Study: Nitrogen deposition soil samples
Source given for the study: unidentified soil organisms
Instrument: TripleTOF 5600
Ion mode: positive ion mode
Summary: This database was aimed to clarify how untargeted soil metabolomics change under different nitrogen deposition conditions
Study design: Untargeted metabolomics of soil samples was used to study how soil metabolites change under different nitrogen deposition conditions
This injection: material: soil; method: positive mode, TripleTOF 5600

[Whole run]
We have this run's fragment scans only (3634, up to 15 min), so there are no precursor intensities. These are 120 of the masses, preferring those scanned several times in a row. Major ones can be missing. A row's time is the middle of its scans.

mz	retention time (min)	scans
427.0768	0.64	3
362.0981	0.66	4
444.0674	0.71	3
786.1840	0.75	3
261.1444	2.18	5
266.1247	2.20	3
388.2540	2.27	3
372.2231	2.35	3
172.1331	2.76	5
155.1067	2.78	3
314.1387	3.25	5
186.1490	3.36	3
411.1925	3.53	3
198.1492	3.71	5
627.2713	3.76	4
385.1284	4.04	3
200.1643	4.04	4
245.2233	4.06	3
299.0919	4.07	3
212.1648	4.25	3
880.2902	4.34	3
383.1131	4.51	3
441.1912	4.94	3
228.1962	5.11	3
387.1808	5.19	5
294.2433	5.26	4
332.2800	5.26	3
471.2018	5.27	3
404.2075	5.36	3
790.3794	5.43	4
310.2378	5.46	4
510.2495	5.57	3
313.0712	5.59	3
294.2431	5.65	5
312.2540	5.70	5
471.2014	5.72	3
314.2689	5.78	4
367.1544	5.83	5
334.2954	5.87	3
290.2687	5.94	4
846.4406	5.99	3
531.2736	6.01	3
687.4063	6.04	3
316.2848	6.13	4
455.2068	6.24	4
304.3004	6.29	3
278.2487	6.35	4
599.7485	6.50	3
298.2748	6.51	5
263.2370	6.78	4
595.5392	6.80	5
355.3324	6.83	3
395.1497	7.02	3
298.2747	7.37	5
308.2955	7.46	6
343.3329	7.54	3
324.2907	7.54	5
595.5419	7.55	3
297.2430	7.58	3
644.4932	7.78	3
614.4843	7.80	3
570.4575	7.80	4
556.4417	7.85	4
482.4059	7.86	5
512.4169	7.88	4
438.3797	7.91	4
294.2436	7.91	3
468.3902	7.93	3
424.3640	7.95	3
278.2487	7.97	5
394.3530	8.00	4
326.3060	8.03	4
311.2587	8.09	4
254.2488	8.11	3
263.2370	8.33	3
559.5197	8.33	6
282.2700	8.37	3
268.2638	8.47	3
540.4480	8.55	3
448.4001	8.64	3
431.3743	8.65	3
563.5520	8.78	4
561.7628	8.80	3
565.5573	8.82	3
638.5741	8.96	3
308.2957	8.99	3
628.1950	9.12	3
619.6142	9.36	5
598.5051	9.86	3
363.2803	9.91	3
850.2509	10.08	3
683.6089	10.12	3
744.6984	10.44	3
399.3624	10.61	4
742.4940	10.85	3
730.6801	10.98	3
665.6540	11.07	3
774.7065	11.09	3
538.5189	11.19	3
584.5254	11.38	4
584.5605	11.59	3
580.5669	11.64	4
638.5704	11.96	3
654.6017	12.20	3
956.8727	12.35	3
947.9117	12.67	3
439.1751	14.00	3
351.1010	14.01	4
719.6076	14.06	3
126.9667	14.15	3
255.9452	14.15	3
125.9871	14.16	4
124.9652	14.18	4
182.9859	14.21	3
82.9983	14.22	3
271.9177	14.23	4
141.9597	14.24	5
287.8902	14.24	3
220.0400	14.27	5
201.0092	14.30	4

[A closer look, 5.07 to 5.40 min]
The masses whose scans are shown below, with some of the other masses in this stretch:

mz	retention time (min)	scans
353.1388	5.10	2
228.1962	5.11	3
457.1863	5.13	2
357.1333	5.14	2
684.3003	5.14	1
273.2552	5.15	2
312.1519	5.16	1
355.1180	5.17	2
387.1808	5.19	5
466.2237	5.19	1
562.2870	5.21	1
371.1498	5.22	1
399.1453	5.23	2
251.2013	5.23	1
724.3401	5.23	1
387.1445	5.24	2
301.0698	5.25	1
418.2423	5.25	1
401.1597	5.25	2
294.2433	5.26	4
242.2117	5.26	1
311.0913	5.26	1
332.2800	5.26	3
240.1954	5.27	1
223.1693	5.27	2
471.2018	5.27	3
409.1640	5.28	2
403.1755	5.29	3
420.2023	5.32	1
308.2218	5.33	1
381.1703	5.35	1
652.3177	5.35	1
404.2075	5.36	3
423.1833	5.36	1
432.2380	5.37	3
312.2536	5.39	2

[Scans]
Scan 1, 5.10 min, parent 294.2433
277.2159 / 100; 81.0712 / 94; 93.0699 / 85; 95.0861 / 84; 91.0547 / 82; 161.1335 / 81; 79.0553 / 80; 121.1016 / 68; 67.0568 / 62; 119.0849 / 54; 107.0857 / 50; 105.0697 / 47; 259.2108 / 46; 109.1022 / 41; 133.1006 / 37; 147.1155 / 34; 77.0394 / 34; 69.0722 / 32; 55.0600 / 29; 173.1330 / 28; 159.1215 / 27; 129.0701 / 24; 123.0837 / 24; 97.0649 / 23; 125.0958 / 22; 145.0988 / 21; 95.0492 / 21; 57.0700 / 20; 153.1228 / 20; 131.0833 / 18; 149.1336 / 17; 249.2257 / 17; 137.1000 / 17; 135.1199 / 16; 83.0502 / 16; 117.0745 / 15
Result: Neutral losses: NH3 to 277.2159. Candidate ion formulas, none certain: C18H32NO2+, score 0.88. Under C18H32NO2+: fragment formulas: 277.2159 C18H29O2+, 161.1335 C12H17+, 149.1336 C11H17+, 133.1006 C10H13+, 129.0701 C10H9+, 125.0958 C8H13O+, 121.1016 C9H13+, 119.0849 C9H11+, 109.1022 C8H13+, 107.0857 C8H11+, 105.0697 C8H9+, 97.0649 C6H9O+, 95.0861 C7H11+, 95.0492 C6H7O+, 93.0699 C7H9+, 91.0547 C7H7+, 83.0502 C5H7O+, 81.0712 C6H9+, 79.0553 C6H7+, 77.0394 C6H5+, 57.0700 C4H9+.

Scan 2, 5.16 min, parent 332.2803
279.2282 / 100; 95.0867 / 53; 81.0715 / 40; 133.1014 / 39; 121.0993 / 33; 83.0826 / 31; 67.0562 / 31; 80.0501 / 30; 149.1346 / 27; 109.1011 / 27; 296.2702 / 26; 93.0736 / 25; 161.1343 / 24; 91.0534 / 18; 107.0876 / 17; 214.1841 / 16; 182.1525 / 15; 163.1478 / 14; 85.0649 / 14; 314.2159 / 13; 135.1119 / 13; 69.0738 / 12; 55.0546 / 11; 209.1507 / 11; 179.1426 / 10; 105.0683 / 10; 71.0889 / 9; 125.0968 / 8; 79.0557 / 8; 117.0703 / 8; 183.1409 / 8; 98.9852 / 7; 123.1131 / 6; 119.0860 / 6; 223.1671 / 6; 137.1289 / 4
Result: Best ion formula, uncertain: C18H38NO4+.

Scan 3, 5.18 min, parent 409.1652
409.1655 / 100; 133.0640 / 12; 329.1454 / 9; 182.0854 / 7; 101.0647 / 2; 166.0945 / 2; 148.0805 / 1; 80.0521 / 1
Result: Composition C22H26NaO6+; not identified further. This ion alone may not settle the call.

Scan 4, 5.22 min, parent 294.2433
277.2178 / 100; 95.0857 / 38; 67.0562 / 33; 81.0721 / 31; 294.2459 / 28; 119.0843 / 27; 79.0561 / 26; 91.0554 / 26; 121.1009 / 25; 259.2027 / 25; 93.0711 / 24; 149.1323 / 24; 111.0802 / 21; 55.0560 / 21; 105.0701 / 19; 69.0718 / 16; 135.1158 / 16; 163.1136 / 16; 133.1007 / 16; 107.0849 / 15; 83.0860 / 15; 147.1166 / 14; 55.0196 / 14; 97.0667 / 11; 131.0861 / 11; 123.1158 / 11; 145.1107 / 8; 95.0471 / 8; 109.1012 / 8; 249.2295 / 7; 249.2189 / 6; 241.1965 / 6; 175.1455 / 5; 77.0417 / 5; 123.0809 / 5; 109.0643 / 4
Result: Best ion formula, uncertain: C18H32NO2+.
Peak assignments:
- 83.0860: C6H11+
- 91.0554: C7H7+
- 93.0711: C7H9+
- 95.0857: C7H11+
- 105.0701: C8H9+
- 107.0849: C8H11+
- 109.0643: C7H9O+
- 109.1012: C8H13+
- 111.0802: C7H11O+
- 119.0843: C9H11+
- 121.1009: C9H13+
- 123.0809: C8H11O+
- 123.1158: C9H15+
- 131.0861: C10H11+
- 133.1007: C10H13+
- 135.1158: C10H15+
- 147.1166: C11H15+
- 149.1323: C11H17+
- 163.1136: C11H15O+
- 241.1965: C18H25+ (2 H2O + NH3 lost)
- 277.2178: C18H29O2+ (NH3 lost)
- 294.2459: precursor

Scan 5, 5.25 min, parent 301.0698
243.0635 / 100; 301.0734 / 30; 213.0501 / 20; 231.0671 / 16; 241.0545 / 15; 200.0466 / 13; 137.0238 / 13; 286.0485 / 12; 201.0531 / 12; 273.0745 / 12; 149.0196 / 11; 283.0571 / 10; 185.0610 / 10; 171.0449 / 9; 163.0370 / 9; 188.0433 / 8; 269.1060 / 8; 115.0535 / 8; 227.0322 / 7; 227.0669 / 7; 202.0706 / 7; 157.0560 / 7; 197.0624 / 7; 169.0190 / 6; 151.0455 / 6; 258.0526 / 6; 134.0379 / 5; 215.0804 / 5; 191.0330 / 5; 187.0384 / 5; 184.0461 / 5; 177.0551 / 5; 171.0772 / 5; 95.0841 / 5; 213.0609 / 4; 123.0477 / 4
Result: Best ion formula, uncertain: C16H13O6+.
Peak assignments:
- 115.0535: C9H7+
- 137.0238: C7H5O3+
- 171.0449: C11H7O2+
- 177.0551: C10H9O3+
- 185.0610: C12H9O2+
- 187.0384: C11H7O3+
- 191.0330: C10H7O4+
- 201.0531: C12H9O3+
- 227.0322: C13H7O4+ (C3H6O2 lost)
- 231.0671: C13H11O4+ (C3H2O2 lost)
- 243.0635: C14H11O4+ (C2H2O2 lost)
- 273.0745: C15H13O5+ (CO lost)
- 301.0734: precursor

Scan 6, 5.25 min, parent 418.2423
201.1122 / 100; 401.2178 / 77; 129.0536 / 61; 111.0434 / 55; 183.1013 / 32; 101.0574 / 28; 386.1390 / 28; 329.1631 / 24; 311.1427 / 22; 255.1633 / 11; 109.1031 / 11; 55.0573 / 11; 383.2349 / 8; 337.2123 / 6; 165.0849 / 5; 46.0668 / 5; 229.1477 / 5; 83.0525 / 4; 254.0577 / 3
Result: Composition C20H36NO8+; not identified further.
Peak assignments:
- 111.0434: C6H7O2+
- 129.0536: C6H9O3+
- 183.1013: C10H15O3+
- 201.1122: C10H17O4+
- 401.2178: C20H33O8+ (NH3 lost)

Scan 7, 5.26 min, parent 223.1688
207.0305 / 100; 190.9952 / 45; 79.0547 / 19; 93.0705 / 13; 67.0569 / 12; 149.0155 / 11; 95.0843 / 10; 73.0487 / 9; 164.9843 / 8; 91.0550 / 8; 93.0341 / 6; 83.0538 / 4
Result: Best ion formula, uncertain: C14H23O2+. Some main peaks are unassigned, so the spectrum may be mixed.

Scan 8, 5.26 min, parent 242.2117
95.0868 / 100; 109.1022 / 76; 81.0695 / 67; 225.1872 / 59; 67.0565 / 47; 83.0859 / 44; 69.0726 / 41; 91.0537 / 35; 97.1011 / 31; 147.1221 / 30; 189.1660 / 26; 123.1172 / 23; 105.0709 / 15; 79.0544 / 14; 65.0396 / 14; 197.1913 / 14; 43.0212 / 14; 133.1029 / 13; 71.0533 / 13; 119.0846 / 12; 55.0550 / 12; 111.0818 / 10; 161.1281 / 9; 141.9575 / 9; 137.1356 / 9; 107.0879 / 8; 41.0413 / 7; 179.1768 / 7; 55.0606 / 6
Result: Composition C14H28NO2+; not identified further.
Peak assignments:
- 55.0550: C4H7+
- 65.0396: C5H5+
- 79.0544: C6H7+
- 81.0695: C6H9+
- 83.0859: C6H11+
- 91.0537: C7H7+
- 95.0868: C7H11+
- 97.1011: C7H13+
- 105.0709: C8H9+
- 109.1022: C8H13+
- 111.0818: C7H11O+
- 119.0846: C9H11+
- 123.1172: C9H15+
- 133.1029: C10H13+
- 189.1660: C14H21+ (2 H2O + NH3 lost)
- 197.1913: C13H25O+ (CH3NO lost)
- 225.1872: C14H25O2+ (NH3 lost)

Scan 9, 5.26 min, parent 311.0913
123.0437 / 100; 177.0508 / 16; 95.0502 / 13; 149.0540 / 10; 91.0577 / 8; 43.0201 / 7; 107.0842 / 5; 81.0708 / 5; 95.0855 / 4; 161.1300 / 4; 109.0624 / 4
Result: Candidate ion formulas, none certain: C10H19N2O7S+, score 0.32.

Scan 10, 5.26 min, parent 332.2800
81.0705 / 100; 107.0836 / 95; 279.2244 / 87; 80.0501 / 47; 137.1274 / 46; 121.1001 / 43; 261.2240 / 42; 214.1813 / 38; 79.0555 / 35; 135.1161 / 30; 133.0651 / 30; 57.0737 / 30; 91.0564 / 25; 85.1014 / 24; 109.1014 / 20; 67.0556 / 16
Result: Best ion formula, uncertain: C18H38NO4+. This scan alone may not settle the call.
Peak assignments:
- 67.0556: C5H7+
- 79.0555: C6H7+
- 81.0705: C6H9+
- 85.1014: C6H13+
- 109.1014: C8H13+
- 121.1001: C9H13+
- 133.0651: C9H9O+
- 135.1161: C10H15+
- 214.1813: C12H24NO2+
- 261.2240: C18H29O+

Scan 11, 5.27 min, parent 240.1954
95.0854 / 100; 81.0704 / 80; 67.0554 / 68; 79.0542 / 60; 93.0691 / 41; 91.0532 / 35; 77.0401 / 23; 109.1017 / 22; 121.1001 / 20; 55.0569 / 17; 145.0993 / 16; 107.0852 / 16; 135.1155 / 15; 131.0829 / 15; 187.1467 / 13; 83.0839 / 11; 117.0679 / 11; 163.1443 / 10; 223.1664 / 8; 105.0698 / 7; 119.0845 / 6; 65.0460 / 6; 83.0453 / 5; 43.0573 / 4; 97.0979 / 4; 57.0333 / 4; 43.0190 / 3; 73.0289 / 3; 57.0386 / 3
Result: Composition C14H26NO2+; not identified further.
Peak assignments:
- 67.0554: C5H7+
- 77.0401: C6H5+
- 79.0542: C6H7+
- 81.0704: C6H9+
- 91.0532: C7H7+
- 93.0691: C7H9+
- 95.0854: C7H11+
- 105.0698: C8H9+
- 107.0852: C8H11+
- 109.1017: C8H13+
- 119.0845: C9H11+
- 121.1001: C9H13+
- 187.1467: C14H19+ (2 H2O + NH3 lost)

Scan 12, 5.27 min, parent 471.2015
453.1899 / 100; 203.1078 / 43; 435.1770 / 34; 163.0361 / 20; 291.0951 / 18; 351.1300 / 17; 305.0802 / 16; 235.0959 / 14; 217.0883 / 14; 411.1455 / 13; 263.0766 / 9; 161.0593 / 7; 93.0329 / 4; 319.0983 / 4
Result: Neutral losses: H2O to 453.1899. Candidate ion formulas, none certain: C25H26F3N4O2+, score 0.21.

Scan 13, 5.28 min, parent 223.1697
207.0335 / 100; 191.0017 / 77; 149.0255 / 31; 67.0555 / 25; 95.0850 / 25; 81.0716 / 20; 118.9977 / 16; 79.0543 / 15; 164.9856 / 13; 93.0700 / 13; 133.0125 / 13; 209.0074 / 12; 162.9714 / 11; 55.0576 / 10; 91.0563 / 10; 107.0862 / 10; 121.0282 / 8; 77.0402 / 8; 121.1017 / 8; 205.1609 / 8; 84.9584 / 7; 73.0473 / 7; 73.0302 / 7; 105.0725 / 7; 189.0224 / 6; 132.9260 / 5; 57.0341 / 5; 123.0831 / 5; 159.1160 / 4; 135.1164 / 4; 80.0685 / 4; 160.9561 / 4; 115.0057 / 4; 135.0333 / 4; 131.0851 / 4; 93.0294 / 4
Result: Likely formula C14H22O2 ([M+H]+, ion C14H23O2+). Some main peaks are unassigned, so the spectrum may be mixed.

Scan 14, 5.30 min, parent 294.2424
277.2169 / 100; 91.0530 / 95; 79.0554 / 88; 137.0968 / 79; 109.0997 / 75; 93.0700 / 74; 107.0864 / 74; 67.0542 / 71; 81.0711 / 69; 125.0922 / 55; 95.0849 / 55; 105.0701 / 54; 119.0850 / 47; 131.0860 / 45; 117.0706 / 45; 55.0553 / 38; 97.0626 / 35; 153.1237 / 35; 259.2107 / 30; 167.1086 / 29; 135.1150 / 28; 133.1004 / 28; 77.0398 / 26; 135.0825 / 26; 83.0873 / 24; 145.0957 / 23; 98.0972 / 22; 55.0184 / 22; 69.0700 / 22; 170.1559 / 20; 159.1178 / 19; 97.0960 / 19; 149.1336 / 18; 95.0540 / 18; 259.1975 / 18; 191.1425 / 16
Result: Neutral losses: NH3 to 277.2169. Candidate ion formulas, none certain: C18H32NO2+, score 0.86. Under C18H32NO2+: assigned product ions: 277.2169 C18H29O2+, 191.1425 C13H19O+, 170.1559 C10H20NO+, 167.1086 C10H15O2+, 159.1178 C12H15+, 149.1336 C11H17+, 137.0968 C9H13O+, 133.1004 C10H13+, 131.0860 C10H11+, 119.0850 C9H11+, 117.0706 C9H9+, 107.0864 C8H11+, 105.0701 C8H9+, 95.0849 C7H11+, 93.0700 C7H9+, 91.0530 C7H7+, 81.0711 C6H9+, 79.0554 C6H7+, 77.0398 C6H5+, 69.0700 C5H9+, 67.0542 C5H7+, 55.0553 C4H7+, 55.0184 C3H3O+.

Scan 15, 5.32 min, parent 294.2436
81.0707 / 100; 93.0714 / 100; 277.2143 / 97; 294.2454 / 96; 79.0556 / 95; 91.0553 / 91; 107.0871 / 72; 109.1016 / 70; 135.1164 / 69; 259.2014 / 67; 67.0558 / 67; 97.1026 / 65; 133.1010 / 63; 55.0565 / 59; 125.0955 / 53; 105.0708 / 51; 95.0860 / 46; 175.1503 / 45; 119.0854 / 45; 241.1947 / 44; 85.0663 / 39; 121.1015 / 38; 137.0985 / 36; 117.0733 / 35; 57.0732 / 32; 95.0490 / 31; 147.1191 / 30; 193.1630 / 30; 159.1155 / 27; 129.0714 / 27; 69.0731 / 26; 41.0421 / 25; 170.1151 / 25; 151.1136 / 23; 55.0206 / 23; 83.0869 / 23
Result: Composition C18H32NO2+; not identified further.
Peak assignments:
- 67.0558: C5H7+
- 79.0556: C6H7+
- 81.0707: C6H9+
- 83.0869: C6H11+
- 85.0663: C5H9O+
- 91.0553: C7H7+
- 93.0714: C7H9+
- 95.0490: C6H7O+
- 95.0860: C7H11+
- 97.1026: C7H13+
- 105.0708: C8H9+
- 107.0871: C8H11+
- 109.1016: C8H13+
- 119.0854: C9H11+
- 121.1015: C9H13+
- 125.0955: C8H13O+
- 129.0714: C10H9+
- 133.1010: C10H13+
- 135.1164: C10H15+
- 151.1136: C10H15O+
- 241.1947: C18H25+ (2 H2O + NH3 lost)
- 277.2143: C18H29O2+ (NH3 lost)
- 294.2454: precursor

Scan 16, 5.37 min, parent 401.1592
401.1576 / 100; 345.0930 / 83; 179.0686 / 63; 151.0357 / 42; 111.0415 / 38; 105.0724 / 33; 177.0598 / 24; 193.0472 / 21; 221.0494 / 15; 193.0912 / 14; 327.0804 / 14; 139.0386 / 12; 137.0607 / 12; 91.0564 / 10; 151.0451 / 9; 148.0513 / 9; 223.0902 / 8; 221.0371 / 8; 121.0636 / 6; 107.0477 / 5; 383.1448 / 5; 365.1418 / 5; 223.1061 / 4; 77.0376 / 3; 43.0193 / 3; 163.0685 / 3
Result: Composition C22H25O7+; not identified further. This ion alone may not settle the call. Some main peaks are unassigned, so the spectrum may be mixed.

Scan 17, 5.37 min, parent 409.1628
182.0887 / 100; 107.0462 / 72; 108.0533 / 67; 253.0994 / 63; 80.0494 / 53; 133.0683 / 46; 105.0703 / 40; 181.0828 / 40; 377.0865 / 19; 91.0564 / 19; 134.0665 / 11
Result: Likely formula C22H26O6 ([M+Na]+, ion C22H26NaO6+). This ion alone may not settle the call.
Peak assignments:
- 105.0703: C8H9+
- 107.0462: C5H8NaO+
- 181.0828: C8H14NaO3+
- 253.0994: C20H13+

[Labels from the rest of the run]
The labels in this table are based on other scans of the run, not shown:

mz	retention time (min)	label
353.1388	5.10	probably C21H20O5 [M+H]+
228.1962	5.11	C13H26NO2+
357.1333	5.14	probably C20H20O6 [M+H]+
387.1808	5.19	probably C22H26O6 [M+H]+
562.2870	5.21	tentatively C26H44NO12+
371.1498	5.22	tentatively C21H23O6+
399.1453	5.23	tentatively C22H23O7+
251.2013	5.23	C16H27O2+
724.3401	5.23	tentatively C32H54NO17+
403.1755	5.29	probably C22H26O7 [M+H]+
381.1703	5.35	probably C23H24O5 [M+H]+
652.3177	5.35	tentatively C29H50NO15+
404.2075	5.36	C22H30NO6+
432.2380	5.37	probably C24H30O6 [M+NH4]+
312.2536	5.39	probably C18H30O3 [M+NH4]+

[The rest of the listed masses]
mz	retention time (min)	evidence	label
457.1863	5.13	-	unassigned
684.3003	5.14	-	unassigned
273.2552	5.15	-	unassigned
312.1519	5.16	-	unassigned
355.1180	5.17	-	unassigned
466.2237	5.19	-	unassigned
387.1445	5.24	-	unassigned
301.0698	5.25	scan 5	tentatively C16H13O6+
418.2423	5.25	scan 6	C20H36NO8+
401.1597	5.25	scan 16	probably C22H25O7+ (the spectrum may be mixed)
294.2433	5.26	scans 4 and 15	tentatively C18H32NO2+
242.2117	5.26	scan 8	C14H28NO2+
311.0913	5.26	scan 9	unassigned
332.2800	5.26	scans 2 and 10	tentatively C18H38NO4+
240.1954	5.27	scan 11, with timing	probably [M+NH4]+ of the molecule that gives 223.1693 (C14H22O2)
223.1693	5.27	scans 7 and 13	probably C14H22O2 [M+H]+ (the spectrum may be mixed)
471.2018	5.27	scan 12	unassigned
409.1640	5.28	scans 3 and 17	probably C22H26O6 [M+Na]+
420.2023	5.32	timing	probably [M+NH4]+ of the molecule that gives 403.1755 (C22H26O7)
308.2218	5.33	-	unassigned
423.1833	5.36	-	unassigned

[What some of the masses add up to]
- At 5.27 min, 2 masses probably come from one molecule, C14H22O2: 223.1693 [M+H]+ and 240.1954 [M+NH4]+.
- At 5.29 min, 2 masses probably come from one molecule, C22H26O7: 403.1755 [M+H]+ and 420.2023 [M+NH4]+.